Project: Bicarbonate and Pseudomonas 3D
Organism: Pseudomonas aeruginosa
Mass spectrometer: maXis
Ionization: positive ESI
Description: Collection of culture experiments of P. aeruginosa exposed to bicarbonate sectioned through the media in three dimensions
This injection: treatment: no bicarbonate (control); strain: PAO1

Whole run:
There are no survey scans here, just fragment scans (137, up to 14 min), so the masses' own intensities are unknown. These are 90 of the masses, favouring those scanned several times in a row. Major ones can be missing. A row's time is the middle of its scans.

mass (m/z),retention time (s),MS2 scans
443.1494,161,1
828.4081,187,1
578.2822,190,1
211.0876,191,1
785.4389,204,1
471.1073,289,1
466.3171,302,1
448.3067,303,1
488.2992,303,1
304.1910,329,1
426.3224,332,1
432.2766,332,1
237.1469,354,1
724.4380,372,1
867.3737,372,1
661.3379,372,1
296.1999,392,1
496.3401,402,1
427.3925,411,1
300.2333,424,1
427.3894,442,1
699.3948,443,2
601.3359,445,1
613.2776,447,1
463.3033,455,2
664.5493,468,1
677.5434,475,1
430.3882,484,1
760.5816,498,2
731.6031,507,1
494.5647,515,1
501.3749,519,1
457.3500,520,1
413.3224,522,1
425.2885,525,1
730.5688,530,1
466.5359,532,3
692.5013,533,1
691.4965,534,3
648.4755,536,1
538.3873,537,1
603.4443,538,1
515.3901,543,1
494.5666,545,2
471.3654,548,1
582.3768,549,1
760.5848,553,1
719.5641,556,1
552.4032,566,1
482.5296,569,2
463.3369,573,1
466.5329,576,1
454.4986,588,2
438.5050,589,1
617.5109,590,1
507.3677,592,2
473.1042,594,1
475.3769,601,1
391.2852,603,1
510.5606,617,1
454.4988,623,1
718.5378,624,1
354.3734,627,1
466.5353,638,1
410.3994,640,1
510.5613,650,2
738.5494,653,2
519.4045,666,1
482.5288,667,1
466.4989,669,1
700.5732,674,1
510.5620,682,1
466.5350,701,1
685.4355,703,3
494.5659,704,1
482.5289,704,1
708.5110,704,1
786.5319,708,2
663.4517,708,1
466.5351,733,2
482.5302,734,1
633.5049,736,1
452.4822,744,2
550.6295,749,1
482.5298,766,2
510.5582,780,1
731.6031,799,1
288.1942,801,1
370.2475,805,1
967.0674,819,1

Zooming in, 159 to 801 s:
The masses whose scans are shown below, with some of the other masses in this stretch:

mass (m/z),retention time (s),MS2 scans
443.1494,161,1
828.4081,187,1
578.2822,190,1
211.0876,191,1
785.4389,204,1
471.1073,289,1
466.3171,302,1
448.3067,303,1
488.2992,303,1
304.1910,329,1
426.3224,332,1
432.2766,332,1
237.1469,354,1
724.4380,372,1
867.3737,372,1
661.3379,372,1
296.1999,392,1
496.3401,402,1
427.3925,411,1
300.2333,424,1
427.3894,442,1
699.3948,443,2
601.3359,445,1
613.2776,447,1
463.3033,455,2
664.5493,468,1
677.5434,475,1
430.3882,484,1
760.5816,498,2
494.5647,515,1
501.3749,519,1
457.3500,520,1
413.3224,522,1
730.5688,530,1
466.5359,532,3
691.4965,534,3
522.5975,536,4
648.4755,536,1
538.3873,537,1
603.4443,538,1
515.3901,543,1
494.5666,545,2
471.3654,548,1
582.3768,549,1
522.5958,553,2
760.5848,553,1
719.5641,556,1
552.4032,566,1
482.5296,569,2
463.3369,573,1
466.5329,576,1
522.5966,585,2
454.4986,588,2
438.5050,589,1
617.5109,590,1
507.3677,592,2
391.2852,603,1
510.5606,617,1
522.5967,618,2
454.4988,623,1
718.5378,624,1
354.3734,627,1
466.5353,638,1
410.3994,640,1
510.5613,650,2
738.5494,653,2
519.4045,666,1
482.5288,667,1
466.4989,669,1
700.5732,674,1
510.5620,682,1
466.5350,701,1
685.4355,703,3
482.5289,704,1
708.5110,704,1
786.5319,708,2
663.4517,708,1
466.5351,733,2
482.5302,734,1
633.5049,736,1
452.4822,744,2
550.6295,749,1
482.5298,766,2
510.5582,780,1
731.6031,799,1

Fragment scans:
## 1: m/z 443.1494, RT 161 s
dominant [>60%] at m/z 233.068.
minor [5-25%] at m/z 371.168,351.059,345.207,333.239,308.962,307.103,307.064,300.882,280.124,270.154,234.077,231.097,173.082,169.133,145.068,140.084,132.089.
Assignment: Tentative formulas, best first: C20H28KN4O3S+ 0.62. If right, neutral C20H28N4O3S, [M+K]+. Under C20H28KN4O3S+: peaks explained: 371.168 C18H28KN4S+, 280.124 C12H23KN3S+, 270.154 C14H24NO2S+, 173.082 C9H9N4+, 169.133 C9H17N2O+, 145.068 C7H13OS+, 140.084 C6H15KN+.

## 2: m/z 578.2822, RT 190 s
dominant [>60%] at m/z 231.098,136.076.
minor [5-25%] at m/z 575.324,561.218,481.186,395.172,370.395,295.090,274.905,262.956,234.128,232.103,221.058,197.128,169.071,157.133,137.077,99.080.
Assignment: Best ion formula, uncertain: C27H40N5O9+.
Annotated peaks: m/z 99.080 C6H11O+; m/z 136.076 C8H10NO+; m/z 157.133 C8H17N2O+; m/z 197.128 C10H17N2O2+; m/z 231.098 C9H15N2O5+; m/z 234.128 C17H16N+; m/z 481.186 C25H27N3O7+•
Chance of each structure for C27H39N5O9 [M+H]+: CC(C)CC(NC(=O)C(C)N)C(=O)NC(Cc1ccc(O)cc1)C(=O)N1CCCC1C(=O)NC(CC(=O)O)C(=O)O (in silico) 0.10; CC(C)CC(NC(=O)C(CC(=O)O)NC(=O)C(N)Cc1ccc(O)cc1)C(=O)NC(C)C(=O)N1CCCC1C(=O)O 0.04; not listed 0.86

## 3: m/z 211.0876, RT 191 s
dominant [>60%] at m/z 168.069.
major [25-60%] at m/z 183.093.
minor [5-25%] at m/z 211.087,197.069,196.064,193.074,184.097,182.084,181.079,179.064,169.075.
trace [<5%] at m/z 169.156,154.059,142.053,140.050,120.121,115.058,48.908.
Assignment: Ion C13H11N2O+, likely [M+H]+ of C13H10N2O; structure open. A better scan would help confirm this.
Annotated peaks: m/z 140.050 C10H6N+; m/z 168.069 C11H8N2+•; m/z 196.064 C12H8N2O+•; m/z 211.087 precursor
Chance of each structure: Pyocyanin, C[n+]1c2ccccc2nc2c([O-])cccc21 as [M+H]+ 0.21; C[n+]1c2ccccc2nc2cc(O)ccc21 as [M]+ 0.05; not listed 0.74

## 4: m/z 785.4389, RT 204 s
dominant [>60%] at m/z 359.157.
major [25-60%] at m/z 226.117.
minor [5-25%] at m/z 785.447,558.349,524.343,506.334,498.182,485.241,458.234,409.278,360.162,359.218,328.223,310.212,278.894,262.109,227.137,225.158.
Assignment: Ion C35H61N8O12+, likely [M+H]+ of C35H60N8O12; structure open. A better scan would help confirm this.
Annotated peaks: m/z 310.212 C16H28N3O3+; m/z 785.447 precursor

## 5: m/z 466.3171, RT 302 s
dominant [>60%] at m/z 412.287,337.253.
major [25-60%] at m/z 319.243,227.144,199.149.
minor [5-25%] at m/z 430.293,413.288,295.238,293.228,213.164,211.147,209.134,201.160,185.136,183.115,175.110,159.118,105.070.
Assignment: [M+H]+ of C26H43NO6. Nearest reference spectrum glycocholic acid, C12CCC(C(C)CCC(=O)NCC(=O)O)C1(C)C(O)CC1C2C(O)CC2CC(O)CCC21C; the fit is partial, so an isomer is as likely. Alternative with the same formula: glycohyocholic acid (CC(CCC(=O)NCC(=O)O)C1CCC2C3C(O)C(O)C4CC(O)CCC4(C)C3CCC12C). Belongs to Lipids and lipid-like molecules / Steroids and steroid derivatives.
Annotated peaks: m/z 105.070 C8H9+; m/z 159.118 C12H15+; m/z 209.134 C16H17+; m/z 211.147 C16H19+; m/z 213.164 C16H21+; m/z 227.144 C16H19O+; m/z 319.243 C24H31+; m/z 337.253 C24H33O+; m/z 412.287 C26H38NO3+; m/z 430.293 C26H40NO4+

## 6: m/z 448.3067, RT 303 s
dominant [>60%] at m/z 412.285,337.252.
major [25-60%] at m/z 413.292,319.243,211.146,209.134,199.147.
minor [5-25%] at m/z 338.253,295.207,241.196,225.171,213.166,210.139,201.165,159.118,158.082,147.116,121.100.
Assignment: [M+H-H2O]+ of C26H43NO6, probably glycocholic acid, CC(CCC(=O)NCC(=O)O)C1CCC2C3C(O)CC4CC(O)CCC4(C)C3CC(O)C12C.

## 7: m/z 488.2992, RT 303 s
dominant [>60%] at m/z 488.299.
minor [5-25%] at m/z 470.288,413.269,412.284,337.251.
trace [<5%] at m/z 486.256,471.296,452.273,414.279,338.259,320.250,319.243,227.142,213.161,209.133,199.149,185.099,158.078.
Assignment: Appears at about the same time as scan 5, and together they fit one molecule, C26H43NO6, as [M+H]+ there and [M+Na]+ here. [M+Na]+ of C26H43NO6; best candidate, uncertain: glycocholic acid, CC(CCC(=O)NCC(=O)O)C1CCC2C3C(O)CC4CC(O)CCC4(C)C3CC(O)C12C. Class: Steroids and steroid derivatives.
Annotated peaks: m/z 158.078 C5H13NNaO3+; m/z 199.149 C15H19+; m/z 209.133 C16H17+; m/z 227.142 C16H19O+; m/z 319.243 C24H31+; m/z 320.250 C24H32+•; m/z 414.279 C26H38O4+•; m/z 470.288 C26H41NNaO5+; m/z 471.296 C26H42NNaO5+•; m/z 488.299 precursor
Chance of each structure for C26H43NO6 [M+Na]+: glycocholic acid, CC(CCC(=O)NCC(=O)O)C1CCC2C3C(O)CC4CC(O)CCC4(C)C3CC(O)C12C 0.61; CC(CCC(=O)NCC(=O)O)C1CCC2C3(O)CCC4CC(O)CCC4(C)C3CC(O)C12C 0.06; not listed 0.33

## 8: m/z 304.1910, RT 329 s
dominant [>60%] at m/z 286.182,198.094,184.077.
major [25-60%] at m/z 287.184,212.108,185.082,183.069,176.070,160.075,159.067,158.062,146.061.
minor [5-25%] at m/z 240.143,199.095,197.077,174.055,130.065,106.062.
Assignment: Losses from the precursor: H2O to 286.182. Fragments with one fitting formula: 130.065 C9H8N+. Commonly read as 130.065 (indole methylene), though other structures fit.

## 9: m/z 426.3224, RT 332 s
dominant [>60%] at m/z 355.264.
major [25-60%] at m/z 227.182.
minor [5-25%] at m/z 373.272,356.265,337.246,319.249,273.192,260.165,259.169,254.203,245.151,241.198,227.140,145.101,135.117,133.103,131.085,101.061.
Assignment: [M+NH4]+ of C24H40O5; a weak lead is cholic acid, CC(CCC(=O)O)C1CCC2C3C(O)CC4CC(O)CCC4(C)C3CC(O)C12C or something close to it.

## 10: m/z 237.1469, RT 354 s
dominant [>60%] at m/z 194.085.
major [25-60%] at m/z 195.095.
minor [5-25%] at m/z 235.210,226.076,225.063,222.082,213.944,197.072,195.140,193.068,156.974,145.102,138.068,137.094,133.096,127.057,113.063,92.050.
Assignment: Fragments with one fitting formula: 145.102 C11H13+.

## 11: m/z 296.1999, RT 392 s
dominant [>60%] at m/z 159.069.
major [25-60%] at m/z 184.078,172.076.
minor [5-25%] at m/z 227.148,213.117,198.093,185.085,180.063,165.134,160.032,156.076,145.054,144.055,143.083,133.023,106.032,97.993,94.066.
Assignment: Ion formula C20H26NO+; adduct and structure open.

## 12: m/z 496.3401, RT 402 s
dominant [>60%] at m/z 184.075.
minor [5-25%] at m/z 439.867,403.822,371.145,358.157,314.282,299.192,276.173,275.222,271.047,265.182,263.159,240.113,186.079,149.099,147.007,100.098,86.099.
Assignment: Best ion formula, uncertain: C24H51NO7P+. Class: Glycerophospholipids.
Annotated peaks: m/z 275.222 C15H31O4+; m/z 276.173 C13H27NO3P+; m/z 314.282 C22H36N+

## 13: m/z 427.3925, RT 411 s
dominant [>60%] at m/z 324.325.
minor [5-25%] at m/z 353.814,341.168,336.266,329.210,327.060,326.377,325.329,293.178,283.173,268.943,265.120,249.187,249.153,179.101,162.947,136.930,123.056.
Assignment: Best ion formula, uncertain: C25H51N2O3+. A better scan would help confirm this. Some main peaks are unassigned, so the spectrum may be mixed.

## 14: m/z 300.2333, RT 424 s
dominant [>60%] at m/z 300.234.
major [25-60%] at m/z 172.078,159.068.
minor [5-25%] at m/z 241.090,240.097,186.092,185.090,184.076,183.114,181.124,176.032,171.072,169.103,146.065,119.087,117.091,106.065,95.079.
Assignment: Best ion formula, uncertain: C20H30NO+.

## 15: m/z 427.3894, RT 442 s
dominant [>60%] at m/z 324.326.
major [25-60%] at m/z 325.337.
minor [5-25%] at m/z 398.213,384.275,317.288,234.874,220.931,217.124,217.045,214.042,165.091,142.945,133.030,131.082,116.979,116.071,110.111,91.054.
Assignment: Best ion formula, uncertain: C25H51N2O3+. A better scan would help confirm this.

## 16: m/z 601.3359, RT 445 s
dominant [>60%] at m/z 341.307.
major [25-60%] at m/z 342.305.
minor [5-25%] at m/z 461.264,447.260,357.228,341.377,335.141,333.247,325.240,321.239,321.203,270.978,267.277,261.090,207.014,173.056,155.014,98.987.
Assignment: Tentatively the lipid LPI 18:0 (C27H53O12P, [M+H]+).
Annotated peaks: m/z 173.056 C4H14O5P+; m/z 207.014 C6H7O8+; m/z 321.239 C20H33O3+; m/z 341.307 C21H41O3+; m/z 341.377 C23H49O+; m/z 357.228 C19H33O6+; m/z 447.260 C22H39O9+

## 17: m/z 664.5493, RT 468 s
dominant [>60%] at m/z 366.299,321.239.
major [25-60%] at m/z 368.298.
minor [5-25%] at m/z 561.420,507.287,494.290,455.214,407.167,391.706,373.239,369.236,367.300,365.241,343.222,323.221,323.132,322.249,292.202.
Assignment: Best ion formula, uncertain: C40H74NO6+. A better scan would help confirm this.
Annotated peaks: m/z 292.202 C18H28O3+•; m/z 321.239 C20H33O3+; m/z 322.249 C20H34O3+•; m/z 323.221 C19H31O4+; m/z 366.299 C22H40NO3+

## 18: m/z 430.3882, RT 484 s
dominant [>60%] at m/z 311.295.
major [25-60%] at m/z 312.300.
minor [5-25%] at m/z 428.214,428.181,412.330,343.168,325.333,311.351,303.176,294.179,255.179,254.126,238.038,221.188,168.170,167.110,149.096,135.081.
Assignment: Best ion formula, uncertain: C25H52NO4+.
Annotated peaks: m/z 135.081 C9H11O+; m/z 149.096 C10H13O+; m/z 221.188 C15H25O+; m/z 311.295 C20H39O2+

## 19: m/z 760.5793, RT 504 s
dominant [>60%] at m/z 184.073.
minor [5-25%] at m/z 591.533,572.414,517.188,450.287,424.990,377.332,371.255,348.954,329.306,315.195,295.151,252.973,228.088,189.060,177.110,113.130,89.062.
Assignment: Ion formula C42H83NO8P+; adduct and structure open. A better scan would help confirm this.

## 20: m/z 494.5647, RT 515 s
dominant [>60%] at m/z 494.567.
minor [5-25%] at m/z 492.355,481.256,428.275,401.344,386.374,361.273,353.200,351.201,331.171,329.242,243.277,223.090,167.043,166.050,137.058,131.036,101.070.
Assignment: Best ion formula, uncertain: C34H72N+. A better scan would help confirm this.

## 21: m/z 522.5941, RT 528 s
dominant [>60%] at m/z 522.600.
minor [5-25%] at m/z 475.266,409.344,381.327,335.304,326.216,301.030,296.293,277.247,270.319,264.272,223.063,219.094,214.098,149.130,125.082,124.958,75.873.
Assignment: Best ion formula, uncertain: C36H76N+. A better scan would help confirm this. Some main peaks are unassigned, so the spectrum may be mixed.

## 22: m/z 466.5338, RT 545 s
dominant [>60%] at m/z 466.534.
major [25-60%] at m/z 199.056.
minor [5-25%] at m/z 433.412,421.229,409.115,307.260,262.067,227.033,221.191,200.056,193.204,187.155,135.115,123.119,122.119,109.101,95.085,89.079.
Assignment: Best ion formula, uncertain: C32H68N+. Some main peaks are unassigned, so the spectrum may be mixed.

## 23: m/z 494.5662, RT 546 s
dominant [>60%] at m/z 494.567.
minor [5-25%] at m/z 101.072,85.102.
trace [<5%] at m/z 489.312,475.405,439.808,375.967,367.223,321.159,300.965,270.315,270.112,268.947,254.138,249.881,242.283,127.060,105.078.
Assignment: Best ion formula, uncertain: C34H72N+.

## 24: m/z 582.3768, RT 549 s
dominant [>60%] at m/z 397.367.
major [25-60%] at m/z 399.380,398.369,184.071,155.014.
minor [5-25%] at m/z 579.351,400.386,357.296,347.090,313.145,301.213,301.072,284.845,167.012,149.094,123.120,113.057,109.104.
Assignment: Tentatively the lipid PS O-22:0 (C28H56NO9P, [M+H]+).

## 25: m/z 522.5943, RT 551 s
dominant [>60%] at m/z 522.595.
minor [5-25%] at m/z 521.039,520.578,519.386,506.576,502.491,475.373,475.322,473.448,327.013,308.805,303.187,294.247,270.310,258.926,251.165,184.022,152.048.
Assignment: Best ion formula, uncertain: C36H76N+. A better scan would help confirm this.

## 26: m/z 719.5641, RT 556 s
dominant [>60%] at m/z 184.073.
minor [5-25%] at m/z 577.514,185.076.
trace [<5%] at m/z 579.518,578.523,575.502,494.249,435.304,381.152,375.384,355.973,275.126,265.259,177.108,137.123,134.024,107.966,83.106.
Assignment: Probably SM 34:1;O3, C39H79N2O7P, as [M+H]+. A better scan would help confirm this.
Annotated peaks: m/z 184.073 C5H15NO4P+; m/z 578.523 C33H73NO4P+

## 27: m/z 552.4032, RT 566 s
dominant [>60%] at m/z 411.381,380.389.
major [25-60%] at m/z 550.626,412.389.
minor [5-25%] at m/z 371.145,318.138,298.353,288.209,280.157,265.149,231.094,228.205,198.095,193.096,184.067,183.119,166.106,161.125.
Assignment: Level 3: LPE 23:0 | C28H58NO7P | [M+H]+. Branching and the place of the chain on the backbone are not determined.
Annotated peaks: m/z 166.106 C6H16NO4+; m/z 380.389 C25H50NO+; m/z 411.381 C26H51O3+

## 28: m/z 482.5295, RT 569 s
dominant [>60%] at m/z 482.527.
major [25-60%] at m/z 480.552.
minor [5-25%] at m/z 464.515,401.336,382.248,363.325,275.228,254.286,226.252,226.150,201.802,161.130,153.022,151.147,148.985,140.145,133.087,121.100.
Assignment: Best ion formula, uncertain: C32H68NO+. A better scan would help confirm this.

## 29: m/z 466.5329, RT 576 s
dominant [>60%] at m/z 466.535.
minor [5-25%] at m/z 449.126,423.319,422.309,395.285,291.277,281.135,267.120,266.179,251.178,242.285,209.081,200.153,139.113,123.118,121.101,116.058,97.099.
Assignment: Best ion formula, uncertain: C32H68N+. A better scan would help confirm this.

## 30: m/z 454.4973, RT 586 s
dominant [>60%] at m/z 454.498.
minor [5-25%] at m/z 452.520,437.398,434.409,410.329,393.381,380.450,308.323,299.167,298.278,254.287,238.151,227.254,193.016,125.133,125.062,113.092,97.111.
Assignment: Best ion formula, uncertain: C30H64NO+. A better scan would help confirm this. Some main peaks are unassigned, so the spectrum may be mixed.

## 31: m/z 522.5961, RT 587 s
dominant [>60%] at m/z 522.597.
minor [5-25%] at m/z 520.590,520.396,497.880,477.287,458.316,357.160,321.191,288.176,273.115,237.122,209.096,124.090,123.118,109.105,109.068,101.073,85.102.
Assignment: Best ion formula, uncertain: C36H76N+. A better scan would help confirm this.

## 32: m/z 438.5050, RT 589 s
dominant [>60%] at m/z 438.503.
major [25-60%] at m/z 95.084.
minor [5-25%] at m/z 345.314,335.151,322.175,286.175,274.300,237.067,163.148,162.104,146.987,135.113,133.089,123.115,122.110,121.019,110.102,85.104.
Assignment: Best ion formula, uncertain: C30H64N+. A better scan would help confirm this. Some main peaks are unassigned, so the spectrum may be mixed.

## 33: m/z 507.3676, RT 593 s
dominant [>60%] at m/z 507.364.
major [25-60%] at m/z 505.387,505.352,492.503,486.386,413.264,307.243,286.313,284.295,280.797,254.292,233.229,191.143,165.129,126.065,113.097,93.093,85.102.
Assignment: Best ion formula, uncertain: C30H51O6+. Some main peaks are unassigned, so the spectrum may be mixed.

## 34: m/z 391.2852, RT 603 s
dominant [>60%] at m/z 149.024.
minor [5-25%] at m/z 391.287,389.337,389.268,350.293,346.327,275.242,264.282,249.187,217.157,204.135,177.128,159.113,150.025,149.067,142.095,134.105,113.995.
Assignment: Best ion formula, uncertain: C24H39O4+.

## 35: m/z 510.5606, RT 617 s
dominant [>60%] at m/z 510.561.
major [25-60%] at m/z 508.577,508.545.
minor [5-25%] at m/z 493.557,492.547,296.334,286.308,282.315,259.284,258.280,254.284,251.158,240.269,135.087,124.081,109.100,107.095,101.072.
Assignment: Best ion formula, uncertain: C34H72NO+.

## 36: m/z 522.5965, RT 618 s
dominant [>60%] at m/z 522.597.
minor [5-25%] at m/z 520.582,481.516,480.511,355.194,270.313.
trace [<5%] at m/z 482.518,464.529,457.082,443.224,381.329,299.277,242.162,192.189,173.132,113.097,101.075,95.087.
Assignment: Best ion formula, uncertain: C36H76N+.

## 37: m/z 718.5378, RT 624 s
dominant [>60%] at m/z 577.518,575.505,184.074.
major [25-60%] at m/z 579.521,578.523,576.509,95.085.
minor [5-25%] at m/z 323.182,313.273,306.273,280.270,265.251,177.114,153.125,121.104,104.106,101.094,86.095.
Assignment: Ion formula C39H77NO8P+; adduct and structure open. Class: Glycerophospholipids.
Annotated peaks: m/z 95.085 C7H11+; m/z 104.106 C5H14NO+; m/z 184.074 C5H15NO4P+; m/z 265.251 C18H33O+; m/z 313.273 C19H37O3+; m/z 575.505 C37H67O4+; m/z 576.509 C33H71NO4P+; m/z 577.518 C37H69O4+

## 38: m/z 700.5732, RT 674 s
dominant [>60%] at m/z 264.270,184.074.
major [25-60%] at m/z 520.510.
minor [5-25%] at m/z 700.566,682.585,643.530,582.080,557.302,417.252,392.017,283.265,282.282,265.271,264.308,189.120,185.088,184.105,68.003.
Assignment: [M+H]+ of HexCer 18:1;O2/16:0, C40H77NO8 (rule-based lipid annotation). Double-bond positions are not determined.
Annotated peaks: m/z 264.270 C18H34N+; m/z 283.265 C18H35O2+; m/z 520.510 C34H66NO2+; m/z 700.566 precursor

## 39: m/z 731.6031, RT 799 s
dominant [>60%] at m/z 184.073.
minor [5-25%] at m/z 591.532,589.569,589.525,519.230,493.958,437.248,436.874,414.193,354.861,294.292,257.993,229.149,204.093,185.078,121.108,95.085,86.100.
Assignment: sphingomyelin; SM 36:1;O2; C41H83N2O6P; [M+H]+. Only the total of carbons and double bonds is known.
Annotated peaks: m/z 95.085 C7H11+; m/z 184.073 C5H15NO4P+

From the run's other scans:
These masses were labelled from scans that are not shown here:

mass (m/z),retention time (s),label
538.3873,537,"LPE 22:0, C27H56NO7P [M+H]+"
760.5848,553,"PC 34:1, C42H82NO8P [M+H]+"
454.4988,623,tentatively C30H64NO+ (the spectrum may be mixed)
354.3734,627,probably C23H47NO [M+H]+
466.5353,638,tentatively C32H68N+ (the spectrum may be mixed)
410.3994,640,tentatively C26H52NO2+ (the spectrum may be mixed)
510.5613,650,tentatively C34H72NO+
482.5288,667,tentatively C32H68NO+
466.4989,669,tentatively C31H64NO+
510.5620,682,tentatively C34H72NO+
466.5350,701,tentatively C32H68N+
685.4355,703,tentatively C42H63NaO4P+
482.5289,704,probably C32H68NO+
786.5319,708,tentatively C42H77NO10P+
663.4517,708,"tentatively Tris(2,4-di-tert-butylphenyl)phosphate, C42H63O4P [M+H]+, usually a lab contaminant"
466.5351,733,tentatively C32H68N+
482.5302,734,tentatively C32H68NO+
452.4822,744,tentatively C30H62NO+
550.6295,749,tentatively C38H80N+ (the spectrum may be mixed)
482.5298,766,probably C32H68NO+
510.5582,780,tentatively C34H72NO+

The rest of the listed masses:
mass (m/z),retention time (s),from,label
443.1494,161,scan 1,not assigned
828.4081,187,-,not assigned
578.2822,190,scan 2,tentatively C27H40N5O9+
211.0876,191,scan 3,probably C13H10N2O [M+H]+
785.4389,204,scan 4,probably C35H60N8O12 [M+H]+
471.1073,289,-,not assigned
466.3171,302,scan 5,"tentatively glycocholic acid or an isomer, C26H43NO6 [M+H]+"
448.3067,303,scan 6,"likely glycocholic acid, C26H43NO6 [M+H-H2O]+"
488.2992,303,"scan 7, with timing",probably [M+Na]+ of the molecule that gives 466.3171 (tentatively glycocholic acid or an isomer)
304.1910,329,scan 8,not assigned
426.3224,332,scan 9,"tentatively cholic acid or an isomer, C24H40O5 [M+NH4]+"
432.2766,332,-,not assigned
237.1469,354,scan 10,not assigned
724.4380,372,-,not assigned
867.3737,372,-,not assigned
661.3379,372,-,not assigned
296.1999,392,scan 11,probably C20H26NO+
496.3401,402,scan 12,tentatively C24H51NO7P+
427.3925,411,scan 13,tentatively C25H51N2O3+ (the spectrum may be mixed)
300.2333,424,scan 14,tentatively C20H30NO+
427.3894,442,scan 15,tentatively C25H51N2O3+
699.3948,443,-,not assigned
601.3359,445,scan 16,"tentatively LPI 18:0, C27H53O12P [M+H]+"
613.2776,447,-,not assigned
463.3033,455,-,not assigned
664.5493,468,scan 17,tentatively C40H74NO6+
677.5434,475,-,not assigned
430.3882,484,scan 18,tentatively C25H52NO4+
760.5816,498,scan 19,probably C42H83NO8P+
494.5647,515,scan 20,tentatively C34H72N+
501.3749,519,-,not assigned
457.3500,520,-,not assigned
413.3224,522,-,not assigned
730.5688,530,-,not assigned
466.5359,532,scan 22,tentatively C32H68N+ (the spectrum may be mixed)
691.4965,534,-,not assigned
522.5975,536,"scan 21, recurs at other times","tentatively C36H76N+ (the spectrum may be mixed) (perhaps background, or a peak's tail)"
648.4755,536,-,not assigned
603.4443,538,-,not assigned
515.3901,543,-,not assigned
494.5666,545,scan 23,tentatively C34H72N+
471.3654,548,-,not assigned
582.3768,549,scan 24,"tentatively PS O-22:0, C28H56NO9P [M+H]+"
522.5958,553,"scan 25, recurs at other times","tentatively C36H76N+ (perhaps background, or a peak's tail)"
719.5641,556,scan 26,"likely SM 34:1;O3, C39H79N2O7P [M+H]+"
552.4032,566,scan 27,"LPE 23:0, C28H58NO7P [M+H]+"
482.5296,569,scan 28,tentatively C32H68NO+
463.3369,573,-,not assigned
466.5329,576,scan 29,tentatively C32H68N+
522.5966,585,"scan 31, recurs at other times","tentatively C36H76N+ (perhaps background, or a peak's tail)"
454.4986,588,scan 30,tentatively C30H64NO+ (the spectrum may be mixed)
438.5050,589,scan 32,tentatively C30H64N+ (the spectrum may be mixed)
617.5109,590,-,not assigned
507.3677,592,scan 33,tentatively C30H51O6+ (the spectrum may be mixed)
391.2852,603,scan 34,tentatively C24H39O4+
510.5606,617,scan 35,tentatively C34H72NO+
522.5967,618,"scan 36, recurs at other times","tentatively C36H76N+ (perhaps background, or a peak's tail)"
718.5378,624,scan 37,C39H77NO8P+
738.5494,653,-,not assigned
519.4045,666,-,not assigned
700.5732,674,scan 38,"HexCer 18:1;O2/16:0, C40H77NO8 [M+H]+"
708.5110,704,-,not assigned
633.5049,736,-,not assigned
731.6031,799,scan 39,"SM 36:1;O2, C41H83N2O6P [M+H]+"

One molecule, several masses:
- At 302 s, 2 masses probably come from one molecule, tentatively glycocholic acid or an isomer (C26H43NO6): 466.3171 [M+H]+ and 488.2992 [M+Na]+.